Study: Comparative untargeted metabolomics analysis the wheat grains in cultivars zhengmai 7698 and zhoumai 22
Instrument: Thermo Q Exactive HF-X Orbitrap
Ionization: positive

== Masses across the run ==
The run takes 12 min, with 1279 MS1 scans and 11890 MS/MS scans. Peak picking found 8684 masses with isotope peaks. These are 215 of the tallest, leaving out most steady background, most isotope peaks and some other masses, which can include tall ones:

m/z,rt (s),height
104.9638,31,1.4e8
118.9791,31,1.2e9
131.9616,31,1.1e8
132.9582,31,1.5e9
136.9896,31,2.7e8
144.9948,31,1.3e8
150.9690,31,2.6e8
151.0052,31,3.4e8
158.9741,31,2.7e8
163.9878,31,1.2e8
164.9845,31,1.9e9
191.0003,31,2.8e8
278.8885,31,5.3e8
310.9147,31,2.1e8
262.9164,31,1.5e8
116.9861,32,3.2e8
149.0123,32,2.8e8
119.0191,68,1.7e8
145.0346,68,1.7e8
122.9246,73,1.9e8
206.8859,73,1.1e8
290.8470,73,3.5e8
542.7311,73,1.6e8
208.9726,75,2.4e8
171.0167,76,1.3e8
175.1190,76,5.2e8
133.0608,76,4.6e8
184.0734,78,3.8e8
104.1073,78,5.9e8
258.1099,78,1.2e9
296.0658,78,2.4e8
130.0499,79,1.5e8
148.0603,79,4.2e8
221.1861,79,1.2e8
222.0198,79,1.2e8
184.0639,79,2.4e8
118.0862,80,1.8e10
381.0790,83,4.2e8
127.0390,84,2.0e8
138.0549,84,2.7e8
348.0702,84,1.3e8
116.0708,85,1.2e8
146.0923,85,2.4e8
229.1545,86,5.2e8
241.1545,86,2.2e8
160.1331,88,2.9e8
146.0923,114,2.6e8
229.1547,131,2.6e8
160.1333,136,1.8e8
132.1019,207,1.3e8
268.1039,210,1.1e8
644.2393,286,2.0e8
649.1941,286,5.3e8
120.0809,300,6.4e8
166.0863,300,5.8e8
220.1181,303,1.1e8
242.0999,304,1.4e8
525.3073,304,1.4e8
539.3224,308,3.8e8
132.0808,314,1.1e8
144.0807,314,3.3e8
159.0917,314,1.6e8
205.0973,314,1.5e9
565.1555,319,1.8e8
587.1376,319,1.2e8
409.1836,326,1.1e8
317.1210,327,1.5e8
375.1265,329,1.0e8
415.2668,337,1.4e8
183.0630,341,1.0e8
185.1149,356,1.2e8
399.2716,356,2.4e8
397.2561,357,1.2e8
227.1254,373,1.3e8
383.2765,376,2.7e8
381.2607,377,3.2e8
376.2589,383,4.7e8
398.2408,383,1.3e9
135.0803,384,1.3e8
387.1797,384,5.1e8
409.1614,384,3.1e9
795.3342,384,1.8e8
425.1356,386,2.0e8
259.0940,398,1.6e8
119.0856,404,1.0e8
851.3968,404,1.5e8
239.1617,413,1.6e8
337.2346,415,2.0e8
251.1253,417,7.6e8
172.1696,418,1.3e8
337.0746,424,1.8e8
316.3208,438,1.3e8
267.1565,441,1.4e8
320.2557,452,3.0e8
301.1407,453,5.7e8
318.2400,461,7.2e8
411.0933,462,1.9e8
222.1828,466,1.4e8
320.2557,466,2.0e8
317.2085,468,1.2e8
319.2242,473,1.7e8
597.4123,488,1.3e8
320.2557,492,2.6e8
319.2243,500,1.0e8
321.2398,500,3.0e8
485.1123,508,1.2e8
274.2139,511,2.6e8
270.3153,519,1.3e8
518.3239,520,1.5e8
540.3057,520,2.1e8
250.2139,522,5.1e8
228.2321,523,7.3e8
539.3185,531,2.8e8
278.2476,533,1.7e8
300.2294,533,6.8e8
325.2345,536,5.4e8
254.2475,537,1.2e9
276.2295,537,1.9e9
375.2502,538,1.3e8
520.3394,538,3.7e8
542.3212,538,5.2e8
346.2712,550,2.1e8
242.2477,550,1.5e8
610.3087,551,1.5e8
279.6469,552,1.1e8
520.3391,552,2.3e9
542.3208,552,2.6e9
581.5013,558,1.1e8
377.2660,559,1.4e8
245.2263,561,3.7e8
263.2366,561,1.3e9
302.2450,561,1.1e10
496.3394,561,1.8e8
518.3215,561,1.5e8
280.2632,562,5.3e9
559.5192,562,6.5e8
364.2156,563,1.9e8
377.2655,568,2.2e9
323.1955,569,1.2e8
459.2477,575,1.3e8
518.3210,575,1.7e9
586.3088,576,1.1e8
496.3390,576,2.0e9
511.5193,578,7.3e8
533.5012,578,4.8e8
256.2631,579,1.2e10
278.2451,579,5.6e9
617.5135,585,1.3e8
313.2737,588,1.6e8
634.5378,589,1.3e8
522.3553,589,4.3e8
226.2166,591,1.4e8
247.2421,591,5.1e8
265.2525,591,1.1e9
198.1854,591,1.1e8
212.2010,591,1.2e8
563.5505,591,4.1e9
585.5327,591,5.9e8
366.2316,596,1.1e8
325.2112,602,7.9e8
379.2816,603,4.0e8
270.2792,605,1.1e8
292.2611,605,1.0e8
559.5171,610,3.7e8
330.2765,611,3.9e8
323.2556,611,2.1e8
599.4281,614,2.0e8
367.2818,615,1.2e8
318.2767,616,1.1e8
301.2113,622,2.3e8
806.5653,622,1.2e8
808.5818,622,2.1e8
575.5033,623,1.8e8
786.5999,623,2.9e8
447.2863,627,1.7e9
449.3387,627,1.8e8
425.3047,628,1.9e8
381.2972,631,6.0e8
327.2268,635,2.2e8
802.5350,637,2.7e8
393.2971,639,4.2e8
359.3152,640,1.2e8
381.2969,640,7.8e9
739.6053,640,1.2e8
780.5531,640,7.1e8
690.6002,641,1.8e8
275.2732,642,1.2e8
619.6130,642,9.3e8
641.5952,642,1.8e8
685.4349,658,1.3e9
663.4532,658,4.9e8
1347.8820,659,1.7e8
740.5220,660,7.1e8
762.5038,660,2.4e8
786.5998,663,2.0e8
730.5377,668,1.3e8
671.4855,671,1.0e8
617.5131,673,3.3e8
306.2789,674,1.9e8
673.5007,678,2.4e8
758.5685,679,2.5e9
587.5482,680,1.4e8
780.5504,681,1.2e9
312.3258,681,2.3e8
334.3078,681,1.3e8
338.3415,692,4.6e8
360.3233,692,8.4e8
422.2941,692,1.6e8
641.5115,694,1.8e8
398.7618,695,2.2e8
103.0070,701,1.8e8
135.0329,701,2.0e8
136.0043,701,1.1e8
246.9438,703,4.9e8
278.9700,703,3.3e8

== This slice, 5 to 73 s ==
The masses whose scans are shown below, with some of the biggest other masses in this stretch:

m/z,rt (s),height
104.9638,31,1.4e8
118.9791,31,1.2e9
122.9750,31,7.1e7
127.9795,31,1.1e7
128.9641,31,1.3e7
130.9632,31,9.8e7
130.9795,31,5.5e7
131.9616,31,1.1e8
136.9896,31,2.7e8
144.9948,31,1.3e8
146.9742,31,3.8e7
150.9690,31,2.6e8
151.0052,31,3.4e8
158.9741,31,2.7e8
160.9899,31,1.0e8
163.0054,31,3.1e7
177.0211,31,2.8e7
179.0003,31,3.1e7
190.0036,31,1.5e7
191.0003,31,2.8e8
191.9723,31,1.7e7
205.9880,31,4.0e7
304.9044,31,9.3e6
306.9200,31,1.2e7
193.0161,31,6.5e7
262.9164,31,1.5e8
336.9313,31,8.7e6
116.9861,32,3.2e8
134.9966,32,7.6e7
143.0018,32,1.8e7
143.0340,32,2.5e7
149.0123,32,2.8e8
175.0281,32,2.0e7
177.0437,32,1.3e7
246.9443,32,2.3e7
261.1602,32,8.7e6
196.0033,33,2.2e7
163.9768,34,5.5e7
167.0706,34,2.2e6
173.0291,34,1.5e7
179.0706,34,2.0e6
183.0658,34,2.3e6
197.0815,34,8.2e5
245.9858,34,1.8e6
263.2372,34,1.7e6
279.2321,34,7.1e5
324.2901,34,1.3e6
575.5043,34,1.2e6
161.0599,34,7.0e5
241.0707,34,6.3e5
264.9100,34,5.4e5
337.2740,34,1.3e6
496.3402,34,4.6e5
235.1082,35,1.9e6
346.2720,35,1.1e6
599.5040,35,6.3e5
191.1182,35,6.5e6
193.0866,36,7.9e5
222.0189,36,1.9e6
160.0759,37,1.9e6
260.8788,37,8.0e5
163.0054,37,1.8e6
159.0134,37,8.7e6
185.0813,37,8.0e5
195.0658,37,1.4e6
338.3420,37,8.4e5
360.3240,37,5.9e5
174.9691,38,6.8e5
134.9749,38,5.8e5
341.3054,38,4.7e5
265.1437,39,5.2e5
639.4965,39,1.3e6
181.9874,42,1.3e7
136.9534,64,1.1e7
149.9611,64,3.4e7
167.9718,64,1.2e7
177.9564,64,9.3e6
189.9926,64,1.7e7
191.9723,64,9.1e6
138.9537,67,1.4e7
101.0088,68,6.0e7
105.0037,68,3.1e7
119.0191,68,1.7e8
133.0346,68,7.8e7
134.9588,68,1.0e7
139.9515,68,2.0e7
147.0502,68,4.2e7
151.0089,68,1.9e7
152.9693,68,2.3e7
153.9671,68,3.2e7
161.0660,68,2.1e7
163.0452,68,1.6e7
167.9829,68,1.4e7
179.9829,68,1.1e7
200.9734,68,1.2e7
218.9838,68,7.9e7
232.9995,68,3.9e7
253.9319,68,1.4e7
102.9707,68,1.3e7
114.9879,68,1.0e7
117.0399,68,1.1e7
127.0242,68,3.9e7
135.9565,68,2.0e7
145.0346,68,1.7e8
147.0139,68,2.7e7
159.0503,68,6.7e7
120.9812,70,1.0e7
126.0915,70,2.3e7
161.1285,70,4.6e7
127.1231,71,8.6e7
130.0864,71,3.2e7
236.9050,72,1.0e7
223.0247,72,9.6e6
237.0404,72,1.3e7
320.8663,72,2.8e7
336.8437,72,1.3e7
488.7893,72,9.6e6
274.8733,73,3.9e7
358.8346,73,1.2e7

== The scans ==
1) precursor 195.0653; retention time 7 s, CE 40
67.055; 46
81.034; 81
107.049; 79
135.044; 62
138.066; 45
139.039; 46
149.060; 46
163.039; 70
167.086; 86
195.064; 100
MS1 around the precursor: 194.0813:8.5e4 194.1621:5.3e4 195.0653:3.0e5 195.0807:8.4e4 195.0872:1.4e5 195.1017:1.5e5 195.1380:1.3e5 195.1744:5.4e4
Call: Ion formula C10H11O4+; adduct and structure open. Confidence 1.00. The spectrum may be mixed.
Peaks: 195.064 precursor; 163.039 C9H7O3+; 149.060 C9H9O2+; 139.039 C7H7O3+; 135.044 C8H7O2+; 107.049 C7H7O+; 81.034 C5H5O+; 67.055 C5H7+

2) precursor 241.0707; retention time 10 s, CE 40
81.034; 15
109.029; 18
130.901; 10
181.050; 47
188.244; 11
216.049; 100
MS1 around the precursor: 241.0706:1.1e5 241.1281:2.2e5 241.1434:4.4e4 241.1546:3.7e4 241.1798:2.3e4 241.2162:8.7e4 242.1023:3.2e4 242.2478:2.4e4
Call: Ion formula C11H13O6+; adduct and structure open. A better scan would help confirm this. The spectrum may be mixed.

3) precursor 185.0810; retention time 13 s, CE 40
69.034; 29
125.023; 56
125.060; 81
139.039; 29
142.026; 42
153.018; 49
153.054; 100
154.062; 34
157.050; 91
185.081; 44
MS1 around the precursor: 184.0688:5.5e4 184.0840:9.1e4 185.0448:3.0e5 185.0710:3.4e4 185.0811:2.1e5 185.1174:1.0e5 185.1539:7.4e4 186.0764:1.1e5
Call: Ion C9H13O4+, likely [M+H]+ of C9H12O4; structure open. Confidence 0.96.
Peaks: 185.081 precursor; 157.050 C7H9O4+; 154.062 C8H10O3+•; 153.054 C8H9O3+; 142.026 C6H6O4+•; 139.039 C7H7O3+; 125.060 C7H9O2+; 125.023 C6H5O3+; 69.034 C4H5O+

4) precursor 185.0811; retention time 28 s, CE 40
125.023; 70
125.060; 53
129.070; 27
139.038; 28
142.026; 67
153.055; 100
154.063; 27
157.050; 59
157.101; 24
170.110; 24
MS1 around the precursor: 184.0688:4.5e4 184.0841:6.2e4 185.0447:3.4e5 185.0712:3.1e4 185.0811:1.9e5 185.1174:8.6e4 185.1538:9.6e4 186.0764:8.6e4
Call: Ion C9H13O4+, likely [M+H]+ of C9H12O4; structure open. Confidence 0.78. The spectrum may be mixed.
Peaks: 157.050 C7H9O4+; 154.063 C8H10O3+•; 153.055 C8H9O3+; 142.026 C6H6O4+•; 125.060 C7H9O2+; 125.023 C6H5O3+

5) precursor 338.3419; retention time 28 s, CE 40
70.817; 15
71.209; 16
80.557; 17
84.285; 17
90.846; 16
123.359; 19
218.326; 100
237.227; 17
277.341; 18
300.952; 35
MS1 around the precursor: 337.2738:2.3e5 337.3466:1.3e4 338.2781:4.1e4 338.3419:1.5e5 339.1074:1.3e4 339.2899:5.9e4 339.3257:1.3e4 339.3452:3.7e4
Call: Ion formula C22H44NO+; adduct and structure open. A better scan would help confirm this. Some main peaks are unassigned, so the spectrum may be mixed.

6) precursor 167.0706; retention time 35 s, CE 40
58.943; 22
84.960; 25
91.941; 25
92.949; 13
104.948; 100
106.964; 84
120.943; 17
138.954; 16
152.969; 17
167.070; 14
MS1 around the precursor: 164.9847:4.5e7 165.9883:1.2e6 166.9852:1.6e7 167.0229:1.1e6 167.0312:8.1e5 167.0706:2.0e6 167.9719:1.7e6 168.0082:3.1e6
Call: Likely inorganic or metal-containing ion. A better scan would help confirm this. Confidence 0.78. The spectrum may be mixed.

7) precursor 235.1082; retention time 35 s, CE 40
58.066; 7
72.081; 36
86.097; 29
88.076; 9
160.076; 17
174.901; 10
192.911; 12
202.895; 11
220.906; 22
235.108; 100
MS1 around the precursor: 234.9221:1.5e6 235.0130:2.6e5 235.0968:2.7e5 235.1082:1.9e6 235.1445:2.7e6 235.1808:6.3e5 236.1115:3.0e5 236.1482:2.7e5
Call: Ion formula C12H15N2O3+; adduct and structure open. A better scan would help confirm this. The spectrum may be mixed.

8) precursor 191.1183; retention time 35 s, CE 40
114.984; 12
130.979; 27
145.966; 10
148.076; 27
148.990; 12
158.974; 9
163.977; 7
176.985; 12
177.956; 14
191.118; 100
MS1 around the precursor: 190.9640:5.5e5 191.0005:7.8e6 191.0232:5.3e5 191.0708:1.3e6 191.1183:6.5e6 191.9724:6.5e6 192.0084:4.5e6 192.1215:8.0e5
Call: Likely inorganic or metal-containing ion. May be an in-source fragment. Confidence 0.80. The spectrum may be mixed.

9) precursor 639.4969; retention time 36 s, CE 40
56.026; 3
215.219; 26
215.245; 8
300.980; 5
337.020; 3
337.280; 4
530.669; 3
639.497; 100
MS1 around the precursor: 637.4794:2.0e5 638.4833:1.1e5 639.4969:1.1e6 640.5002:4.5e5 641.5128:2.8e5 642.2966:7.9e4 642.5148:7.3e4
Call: Tentative composition C39H68NaO5+. Another ion of the same compound would help confirm this.

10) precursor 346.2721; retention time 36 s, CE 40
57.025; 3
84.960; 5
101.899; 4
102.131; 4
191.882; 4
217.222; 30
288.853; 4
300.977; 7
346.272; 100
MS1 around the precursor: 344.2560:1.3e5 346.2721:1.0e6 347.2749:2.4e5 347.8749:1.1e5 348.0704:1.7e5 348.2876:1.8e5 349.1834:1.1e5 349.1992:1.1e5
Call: Tentative composition C20H37NNaO2+. Another ion of the same compound would help confirm this.

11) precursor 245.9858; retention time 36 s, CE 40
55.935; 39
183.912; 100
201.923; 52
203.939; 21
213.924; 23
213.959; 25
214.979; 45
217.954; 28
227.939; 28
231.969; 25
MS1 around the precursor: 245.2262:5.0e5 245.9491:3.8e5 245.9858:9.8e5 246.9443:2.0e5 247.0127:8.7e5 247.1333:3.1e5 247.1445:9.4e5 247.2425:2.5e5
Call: Likely inorganic or metal-containing ion. Confidence 0.80.

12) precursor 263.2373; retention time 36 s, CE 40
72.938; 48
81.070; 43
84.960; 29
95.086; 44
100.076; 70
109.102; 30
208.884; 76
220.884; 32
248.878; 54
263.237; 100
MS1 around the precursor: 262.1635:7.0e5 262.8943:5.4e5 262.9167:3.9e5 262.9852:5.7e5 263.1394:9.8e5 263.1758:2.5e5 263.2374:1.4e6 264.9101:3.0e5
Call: Ion formula C18H31O+; adduct and structure open. A better scan would help confirm this. The spectrum may be mixed.

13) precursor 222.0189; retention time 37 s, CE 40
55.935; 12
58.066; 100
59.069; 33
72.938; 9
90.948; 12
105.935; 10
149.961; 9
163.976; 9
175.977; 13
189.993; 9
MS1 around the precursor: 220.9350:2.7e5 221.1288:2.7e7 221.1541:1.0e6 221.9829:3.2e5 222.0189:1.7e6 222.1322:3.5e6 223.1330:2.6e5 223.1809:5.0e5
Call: Likely inorganic or metal-containing ion. Confidence 0.80. The spectrum may be mixed.

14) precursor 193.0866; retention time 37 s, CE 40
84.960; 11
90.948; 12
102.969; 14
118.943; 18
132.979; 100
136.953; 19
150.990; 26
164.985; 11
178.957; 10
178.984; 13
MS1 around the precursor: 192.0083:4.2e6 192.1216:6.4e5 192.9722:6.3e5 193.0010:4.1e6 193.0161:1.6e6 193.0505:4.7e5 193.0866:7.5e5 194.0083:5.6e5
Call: Probably not a sample metabolite as such: calcium adduct ion, CaC6H16N3Na+. Confidence 0.57. The spectrum may be mixed.

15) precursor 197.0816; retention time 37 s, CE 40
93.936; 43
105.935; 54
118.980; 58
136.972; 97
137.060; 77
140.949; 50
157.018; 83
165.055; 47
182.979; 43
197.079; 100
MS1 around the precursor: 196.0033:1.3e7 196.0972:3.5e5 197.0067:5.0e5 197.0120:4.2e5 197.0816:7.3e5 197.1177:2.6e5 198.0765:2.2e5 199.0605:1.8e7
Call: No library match. No formula scored well. Mass differences fit CH4O to 165.055, C2H4O2 to 137.060. The spectrum may be mixed.

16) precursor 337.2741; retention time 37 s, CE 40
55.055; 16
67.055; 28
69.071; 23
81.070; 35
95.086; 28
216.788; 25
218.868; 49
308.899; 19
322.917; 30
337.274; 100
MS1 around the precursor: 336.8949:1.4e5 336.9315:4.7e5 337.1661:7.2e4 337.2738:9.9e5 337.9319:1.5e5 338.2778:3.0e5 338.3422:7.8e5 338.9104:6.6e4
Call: Tentative composition C21H37O3+.

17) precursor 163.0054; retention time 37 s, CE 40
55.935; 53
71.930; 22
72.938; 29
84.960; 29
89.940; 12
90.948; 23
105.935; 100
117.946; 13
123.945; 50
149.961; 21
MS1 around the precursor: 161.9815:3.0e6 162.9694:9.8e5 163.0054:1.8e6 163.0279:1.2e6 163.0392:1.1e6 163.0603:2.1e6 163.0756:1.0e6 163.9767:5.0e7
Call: Likely inorganic or metal-containing ion. Confidence 0.80. The spectrum may be mixed.

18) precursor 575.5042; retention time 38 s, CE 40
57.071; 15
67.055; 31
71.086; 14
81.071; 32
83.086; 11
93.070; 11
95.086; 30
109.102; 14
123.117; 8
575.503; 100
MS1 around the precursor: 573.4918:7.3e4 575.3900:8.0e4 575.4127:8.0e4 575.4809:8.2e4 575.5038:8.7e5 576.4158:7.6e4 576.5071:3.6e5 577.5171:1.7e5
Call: Ion C37H67O4+, likely [M+H-H2O]+ of C37H68O5; structure open. Confidence 0.91.
Peaks: 575.503 precursor; 123.117 C9H15+; 109.102 C8H13+; 95.086 C7H11+; 93.070 C7H9+; 83.086 C6H11+; 81.071 C6H9+; 71.086 C5H11+; 67.055 C5H7+; 57.071 C4H9+

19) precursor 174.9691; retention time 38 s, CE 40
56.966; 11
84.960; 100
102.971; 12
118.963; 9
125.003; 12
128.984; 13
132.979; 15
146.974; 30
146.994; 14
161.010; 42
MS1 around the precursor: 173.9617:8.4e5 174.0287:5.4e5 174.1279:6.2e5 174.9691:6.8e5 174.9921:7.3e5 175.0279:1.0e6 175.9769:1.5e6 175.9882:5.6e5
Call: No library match. No formula scored well. Mass differences fit CO to 146.974. The spectrum may be mixed.

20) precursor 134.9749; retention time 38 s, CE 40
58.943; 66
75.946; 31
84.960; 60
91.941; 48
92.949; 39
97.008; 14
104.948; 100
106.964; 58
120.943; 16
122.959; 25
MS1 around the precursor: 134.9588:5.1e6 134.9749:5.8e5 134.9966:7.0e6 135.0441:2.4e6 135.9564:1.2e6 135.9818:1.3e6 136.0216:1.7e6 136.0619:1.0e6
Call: Likely inorganic or metal-containing ion. Confidence 0.65. The spectrum may be mixed.

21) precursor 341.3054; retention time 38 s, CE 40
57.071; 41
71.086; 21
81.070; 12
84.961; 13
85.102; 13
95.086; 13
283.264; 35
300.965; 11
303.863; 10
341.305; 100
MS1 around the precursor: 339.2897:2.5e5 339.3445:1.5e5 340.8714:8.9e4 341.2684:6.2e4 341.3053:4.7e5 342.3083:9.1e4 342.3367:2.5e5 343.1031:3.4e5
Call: Ion formula C21H41O3+; adduct and structure open. Confidence 0.96.
Peaks: 341.305 precursor; 283.264 C18H35O2+; 95.086 C7H11+; 85.102 C6H13+; 81.070 C6H9+; 71.086 C5H11+; 57.071 C4H9+

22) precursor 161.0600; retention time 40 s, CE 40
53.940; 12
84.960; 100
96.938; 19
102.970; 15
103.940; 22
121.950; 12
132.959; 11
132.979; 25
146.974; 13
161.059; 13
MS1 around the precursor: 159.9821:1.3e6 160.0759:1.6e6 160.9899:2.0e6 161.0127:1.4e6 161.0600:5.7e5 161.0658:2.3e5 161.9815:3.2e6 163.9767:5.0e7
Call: Tentative composition C10H9O2+. The call may need more than this one scan. Some main peaks are unassigned, so the spectrum may be mixed. The spectrum may be mixed.

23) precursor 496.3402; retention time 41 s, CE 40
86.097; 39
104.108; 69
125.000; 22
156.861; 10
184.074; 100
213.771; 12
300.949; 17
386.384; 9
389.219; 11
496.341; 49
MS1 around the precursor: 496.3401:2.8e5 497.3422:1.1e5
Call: [M+H]+ of LPC 16:0, C24H50NO7P (rule-based lipid annotation).
Peaks: 496.341 precursor; 184.074 C5H15NO4P+; 125.000 C2H6O4P+; 104.108 C5H14NO+; 86.097 C5H12N+

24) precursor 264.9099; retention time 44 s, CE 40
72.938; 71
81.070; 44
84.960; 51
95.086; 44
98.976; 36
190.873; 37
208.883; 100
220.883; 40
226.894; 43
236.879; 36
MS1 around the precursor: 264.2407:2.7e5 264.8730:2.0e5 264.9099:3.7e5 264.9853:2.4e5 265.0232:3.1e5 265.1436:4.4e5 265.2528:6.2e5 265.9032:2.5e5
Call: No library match. No formula scored well. Mass differences fit C2H4 to 236.879. The spectrum may be mixed.

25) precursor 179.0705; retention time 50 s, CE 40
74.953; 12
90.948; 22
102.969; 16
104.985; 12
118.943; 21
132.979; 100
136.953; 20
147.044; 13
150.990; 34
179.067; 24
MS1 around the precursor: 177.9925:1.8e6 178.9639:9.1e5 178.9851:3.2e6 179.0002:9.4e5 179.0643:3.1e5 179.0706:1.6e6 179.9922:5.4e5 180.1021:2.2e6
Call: Tentative composition C10H11O3+. The call may need more than this one scan. Some main peaks are unassigned, so the spectrum may be mixed. The spectrum may be mixed.

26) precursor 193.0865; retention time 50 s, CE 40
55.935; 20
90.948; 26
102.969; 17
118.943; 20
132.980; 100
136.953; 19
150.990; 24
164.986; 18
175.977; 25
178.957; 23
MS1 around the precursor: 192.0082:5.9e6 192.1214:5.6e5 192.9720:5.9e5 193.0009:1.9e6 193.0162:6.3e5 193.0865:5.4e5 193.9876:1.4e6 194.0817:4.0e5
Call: Probably not a sample metabolite as such: calcium adduct ion, CaC6H16N3Na+. Confidence 0.57. The spectrum may be mixed.

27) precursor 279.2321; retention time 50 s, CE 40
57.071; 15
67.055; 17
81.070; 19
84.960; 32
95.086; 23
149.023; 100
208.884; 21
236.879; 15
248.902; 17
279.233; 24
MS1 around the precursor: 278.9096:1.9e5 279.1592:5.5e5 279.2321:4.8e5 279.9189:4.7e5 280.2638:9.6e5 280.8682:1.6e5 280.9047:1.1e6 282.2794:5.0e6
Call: Tentative composition C18H31O2+. Some main peaks are unassigned, so the spectrum may be mixed. The spectrum may be mixed.

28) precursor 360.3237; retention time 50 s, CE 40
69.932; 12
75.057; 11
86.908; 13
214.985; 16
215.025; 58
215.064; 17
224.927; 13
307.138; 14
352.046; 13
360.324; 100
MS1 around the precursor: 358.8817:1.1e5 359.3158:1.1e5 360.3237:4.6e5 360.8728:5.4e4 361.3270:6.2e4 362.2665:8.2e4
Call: Ion formula C22H43NNaO+; adduct and structure open. Another ion of the same compound would help confirm this. Some main peaks are unassigned, so the spectrum may be mixed.

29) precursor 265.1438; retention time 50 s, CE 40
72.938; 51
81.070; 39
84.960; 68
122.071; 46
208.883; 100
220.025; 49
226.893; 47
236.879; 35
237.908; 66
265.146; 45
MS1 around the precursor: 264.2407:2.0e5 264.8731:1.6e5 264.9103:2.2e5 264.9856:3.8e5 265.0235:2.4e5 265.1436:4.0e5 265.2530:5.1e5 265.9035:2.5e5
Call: Tentative composition C15H21O4+. The call may need more than this one scan. Some main peaks are unassigned, so the spectrum may be mixed. The spectrum may be mixed.

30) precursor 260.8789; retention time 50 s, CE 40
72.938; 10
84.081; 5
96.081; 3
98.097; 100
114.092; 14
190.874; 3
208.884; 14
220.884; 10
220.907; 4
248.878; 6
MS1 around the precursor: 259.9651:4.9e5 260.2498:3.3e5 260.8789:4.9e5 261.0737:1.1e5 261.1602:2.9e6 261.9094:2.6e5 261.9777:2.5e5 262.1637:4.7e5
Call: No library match. No formula scored well. The spectrum may be mixed.

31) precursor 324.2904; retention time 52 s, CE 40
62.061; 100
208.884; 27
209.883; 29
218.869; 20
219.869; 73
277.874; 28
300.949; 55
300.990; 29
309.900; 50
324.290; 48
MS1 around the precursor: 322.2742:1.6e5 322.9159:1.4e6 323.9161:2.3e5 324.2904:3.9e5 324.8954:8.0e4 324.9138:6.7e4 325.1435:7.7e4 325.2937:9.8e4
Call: Level 3: NAE 18:2 | C20H37NO2 | [M+H]+.
Peaks: 324.290 precursor; 62.061 C2H8NO+

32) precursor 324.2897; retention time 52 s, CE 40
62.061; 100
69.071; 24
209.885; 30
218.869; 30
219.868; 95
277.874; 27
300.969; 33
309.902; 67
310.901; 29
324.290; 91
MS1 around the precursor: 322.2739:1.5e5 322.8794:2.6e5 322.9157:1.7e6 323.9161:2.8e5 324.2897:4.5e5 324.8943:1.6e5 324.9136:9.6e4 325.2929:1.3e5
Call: Probably NAE 18:2, C20H37NO2, as [M+H]+. Some main peaks are unassigned, so the spectrum may be mixed. The spectrum may be mixed.

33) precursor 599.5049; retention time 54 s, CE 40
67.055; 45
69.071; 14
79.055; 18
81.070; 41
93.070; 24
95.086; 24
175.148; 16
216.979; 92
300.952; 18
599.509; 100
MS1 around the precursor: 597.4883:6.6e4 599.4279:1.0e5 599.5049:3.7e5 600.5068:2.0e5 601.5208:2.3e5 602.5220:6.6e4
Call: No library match. No formula scored well. Fragments with one fitting formula: 95.086 C7H11+, 93.070 C7H9+, 81.070 C6H9+, 79.055 C6H7+, 69.071 C5H9+, 67.055 C5H7+.

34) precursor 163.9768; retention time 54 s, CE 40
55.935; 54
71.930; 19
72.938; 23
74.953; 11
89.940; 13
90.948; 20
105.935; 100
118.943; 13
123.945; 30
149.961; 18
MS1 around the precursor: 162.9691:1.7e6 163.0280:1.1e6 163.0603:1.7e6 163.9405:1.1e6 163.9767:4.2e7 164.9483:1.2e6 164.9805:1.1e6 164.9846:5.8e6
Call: Likely inorganic or metal-containing ion. Confidence 0.80.

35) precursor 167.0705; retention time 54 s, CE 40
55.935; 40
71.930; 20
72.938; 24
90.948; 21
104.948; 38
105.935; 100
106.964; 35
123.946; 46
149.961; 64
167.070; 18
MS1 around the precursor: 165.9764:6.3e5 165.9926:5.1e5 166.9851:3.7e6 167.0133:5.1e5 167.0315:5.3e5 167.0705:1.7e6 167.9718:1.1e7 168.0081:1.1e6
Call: Likely inorganic or metal-containing ion. Confidence 0.80. The spectrum may be mixed.

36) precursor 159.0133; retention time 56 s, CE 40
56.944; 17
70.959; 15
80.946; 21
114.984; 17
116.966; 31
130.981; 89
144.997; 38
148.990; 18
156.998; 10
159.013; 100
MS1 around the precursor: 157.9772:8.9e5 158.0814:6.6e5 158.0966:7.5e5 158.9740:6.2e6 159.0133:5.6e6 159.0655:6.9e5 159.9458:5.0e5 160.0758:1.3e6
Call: Likely inorganic or metal-containing ion. Confidence 0.80. The spectrum may be mixed.

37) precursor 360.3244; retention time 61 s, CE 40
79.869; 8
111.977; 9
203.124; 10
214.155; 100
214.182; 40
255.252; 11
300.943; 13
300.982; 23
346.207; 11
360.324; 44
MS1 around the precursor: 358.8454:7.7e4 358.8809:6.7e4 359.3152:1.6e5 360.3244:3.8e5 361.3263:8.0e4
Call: Ion formula C22H43NNaO+; adduct and structure open. Another ion of the same compound would help confirm this. Some main peaks are unassigned, so the spectrum may be mixed.

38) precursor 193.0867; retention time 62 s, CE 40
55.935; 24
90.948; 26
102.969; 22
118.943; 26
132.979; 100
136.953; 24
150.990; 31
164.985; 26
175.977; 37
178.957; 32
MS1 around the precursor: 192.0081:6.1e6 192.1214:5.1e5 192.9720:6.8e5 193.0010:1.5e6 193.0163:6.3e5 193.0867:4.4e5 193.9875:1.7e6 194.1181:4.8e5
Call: Probably not a sample metabolite as such: calcium adduct ion, CaC6H16N3Na+. Confidence 0.57. The spectrum may be mixed.

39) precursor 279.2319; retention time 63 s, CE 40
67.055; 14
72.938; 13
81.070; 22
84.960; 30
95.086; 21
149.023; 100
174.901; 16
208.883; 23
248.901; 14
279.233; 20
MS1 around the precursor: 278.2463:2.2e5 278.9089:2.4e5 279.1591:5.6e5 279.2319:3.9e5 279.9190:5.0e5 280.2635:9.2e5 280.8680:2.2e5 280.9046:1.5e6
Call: Tentative composition C18H31O2+. Some main peaks are unassigned, so the spectrum may be mixed. The spectrum may be mixed.

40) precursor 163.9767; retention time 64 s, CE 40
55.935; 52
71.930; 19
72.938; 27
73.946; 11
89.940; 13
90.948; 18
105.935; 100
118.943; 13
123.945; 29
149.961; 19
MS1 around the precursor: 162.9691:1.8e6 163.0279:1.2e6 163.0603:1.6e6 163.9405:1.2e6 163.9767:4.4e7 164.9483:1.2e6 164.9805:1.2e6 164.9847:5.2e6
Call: Likely inorganic or metal-containing ion. Confidence 0.80.

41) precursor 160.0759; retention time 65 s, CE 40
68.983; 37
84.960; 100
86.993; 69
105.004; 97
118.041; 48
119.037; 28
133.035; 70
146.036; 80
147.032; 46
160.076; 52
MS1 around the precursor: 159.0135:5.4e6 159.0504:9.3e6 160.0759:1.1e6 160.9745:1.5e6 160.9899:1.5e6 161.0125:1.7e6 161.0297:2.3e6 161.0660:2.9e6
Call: Tentative composition C10H10NO+. May be an in-source fragment. Some main peaks are unassigned, so the spectrum may be mixed. The spectrum may be mixed.

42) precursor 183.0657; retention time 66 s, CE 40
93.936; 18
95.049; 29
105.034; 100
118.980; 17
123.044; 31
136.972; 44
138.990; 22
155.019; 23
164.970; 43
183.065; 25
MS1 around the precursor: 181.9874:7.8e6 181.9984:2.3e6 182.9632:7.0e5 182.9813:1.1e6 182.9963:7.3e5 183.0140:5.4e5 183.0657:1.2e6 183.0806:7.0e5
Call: Tentative composition C9H11O4+. The spectrum may be mixed.

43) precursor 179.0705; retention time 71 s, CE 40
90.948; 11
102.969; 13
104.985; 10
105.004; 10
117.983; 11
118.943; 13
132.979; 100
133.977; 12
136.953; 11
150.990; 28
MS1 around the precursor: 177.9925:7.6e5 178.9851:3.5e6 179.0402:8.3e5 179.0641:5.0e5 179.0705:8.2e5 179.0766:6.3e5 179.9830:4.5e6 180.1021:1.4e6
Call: Tentative composition C10H11O3+. The call may need more than this one scan. Some main peaks are unassigned, so the spectrum may be mixed. The spectrum may be mixed.

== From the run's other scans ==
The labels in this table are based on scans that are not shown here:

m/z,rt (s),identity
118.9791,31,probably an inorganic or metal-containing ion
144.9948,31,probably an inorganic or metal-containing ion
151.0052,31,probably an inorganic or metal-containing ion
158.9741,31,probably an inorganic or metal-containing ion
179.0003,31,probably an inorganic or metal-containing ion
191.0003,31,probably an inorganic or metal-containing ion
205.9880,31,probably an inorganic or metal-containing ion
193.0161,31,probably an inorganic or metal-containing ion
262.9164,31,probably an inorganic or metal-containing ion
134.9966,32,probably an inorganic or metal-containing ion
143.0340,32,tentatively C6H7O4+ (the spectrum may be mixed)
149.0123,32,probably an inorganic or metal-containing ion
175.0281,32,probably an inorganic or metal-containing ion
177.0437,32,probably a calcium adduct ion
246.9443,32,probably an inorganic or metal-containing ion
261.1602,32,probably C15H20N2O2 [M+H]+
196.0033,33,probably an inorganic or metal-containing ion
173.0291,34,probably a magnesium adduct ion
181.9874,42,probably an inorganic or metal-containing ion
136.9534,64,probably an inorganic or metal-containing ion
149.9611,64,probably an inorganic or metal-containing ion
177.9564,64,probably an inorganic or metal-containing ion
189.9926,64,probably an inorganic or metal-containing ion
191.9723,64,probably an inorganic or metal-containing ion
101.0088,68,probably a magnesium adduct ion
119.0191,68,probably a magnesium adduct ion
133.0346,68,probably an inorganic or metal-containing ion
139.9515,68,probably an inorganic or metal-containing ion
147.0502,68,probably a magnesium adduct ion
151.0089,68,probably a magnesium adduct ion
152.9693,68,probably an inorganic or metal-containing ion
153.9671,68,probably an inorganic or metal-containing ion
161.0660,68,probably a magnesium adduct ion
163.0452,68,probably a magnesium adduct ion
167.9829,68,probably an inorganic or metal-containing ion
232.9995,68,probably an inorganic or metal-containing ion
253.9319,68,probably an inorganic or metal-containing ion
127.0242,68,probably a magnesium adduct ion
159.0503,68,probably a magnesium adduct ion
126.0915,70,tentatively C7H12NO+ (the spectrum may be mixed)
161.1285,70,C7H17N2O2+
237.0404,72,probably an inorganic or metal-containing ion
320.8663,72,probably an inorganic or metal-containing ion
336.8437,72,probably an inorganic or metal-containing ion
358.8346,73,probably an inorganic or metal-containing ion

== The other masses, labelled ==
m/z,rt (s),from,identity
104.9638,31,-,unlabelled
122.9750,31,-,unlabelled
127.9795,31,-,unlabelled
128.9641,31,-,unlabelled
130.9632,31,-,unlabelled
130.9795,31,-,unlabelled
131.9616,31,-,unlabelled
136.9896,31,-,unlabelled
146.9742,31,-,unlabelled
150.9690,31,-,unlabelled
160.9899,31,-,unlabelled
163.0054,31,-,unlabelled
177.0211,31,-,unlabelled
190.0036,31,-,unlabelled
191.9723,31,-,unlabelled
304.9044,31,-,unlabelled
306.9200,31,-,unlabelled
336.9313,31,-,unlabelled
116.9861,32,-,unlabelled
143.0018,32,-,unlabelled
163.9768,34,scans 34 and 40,probably an inorganic or metal-containing ion
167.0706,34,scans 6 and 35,probably an inorganic or metal-containing ion
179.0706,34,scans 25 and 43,tentatively C10H11O3+ (the spectrum may be mixed)
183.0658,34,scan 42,tentatively C9H11O4+ (the spectrum may be mixed)
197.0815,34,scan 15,unlabelled
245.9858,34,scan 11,probably an inorganic or metal-containing ion
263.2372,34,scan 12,probably C18H31O+ (the spectrum may be mixed)
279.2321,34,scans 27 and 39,tentatively C18H31O2+ (the spectrum may be mixed)
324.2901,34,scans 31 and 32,"NAE 18:2, C20H37NO2 [M+H]+"
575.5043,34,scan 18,probably C37H68O5 [M+H-H2O]+
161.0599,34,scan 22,tentatively C10H9O2+ (the spectrum may be mixed)
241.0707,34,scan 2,probably C11H13O6+ (the spectrum may be mixed)
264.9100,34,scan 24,unlabelled
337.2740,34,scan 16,tentatively C21H37O3+
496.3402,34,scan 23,"LPC 16:0, C24H50NO7P [M+H]+"
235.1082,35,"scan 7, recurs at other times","probably C12H15N2O3+ (the spectrum may be mixed) (perhaps background, or a peak's tail)"
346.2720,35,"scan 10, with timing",probably [M+Na]+ of the molecule that gives 324.2901 (NAE 18:2)
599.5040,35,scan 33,unlabelled
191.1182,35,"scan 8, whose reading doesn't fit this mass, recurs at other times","unlabelled (perhaps background, or a peak's tail)"
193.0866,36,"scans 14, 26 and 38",probably a calcium adduct ion
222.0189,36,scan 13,probably an inorganic or metal-containing ion
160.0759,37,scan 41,tentatively C10H10NO+ (the spectrum may be mixed)
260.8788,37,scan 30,unlabelled
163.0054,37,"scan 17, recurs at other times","probably an inorganic or metal-containing ion (perhaps background, or a peak's tail)"
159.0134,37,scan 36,probably an inorganic or metal-containing ion
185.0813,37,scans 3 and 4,probably C9H12O4 [M+H]+
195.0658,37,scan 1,C10H11O4+ (the spectrum may be mixed)
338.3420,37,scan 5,probably C22H44NO+ (the spectrum may be mixed)
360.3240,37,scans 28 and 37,probably C22H43NNaO+ (the spectrum may be mixed)
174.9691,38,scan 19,unlabelled
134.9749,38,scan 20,probably an inorganic or metal-containing ion
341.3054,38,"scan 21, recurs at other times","C21H41O3+ (perhaps background, or a peak's tail)"
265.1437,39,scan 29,tentatively C15H21O4+ (the spectrum may be mixed)
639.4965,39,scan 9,tentatively C39H68NaO5+
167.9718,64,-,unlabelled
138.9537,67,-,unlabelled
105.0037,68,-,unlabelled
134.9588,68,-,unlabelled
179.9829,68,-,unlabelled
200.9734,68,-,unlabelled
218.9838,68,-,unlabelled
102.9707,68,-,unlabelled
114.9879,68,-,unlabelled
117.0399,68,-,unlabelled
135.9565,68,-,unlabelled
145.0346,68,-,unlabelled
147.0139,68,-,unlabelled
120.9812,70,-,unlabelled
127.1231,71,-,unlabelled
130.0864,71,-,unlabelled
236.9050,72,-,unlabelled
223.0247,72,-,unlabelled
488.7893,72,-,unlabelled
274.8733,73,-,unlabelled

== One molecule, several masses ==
- At 34 s, 2 masses probably come from one molecule, NAE 18:2 (C20H37NO2): 324.2901 [M+H]+ and 346.2720 [M+Na]+.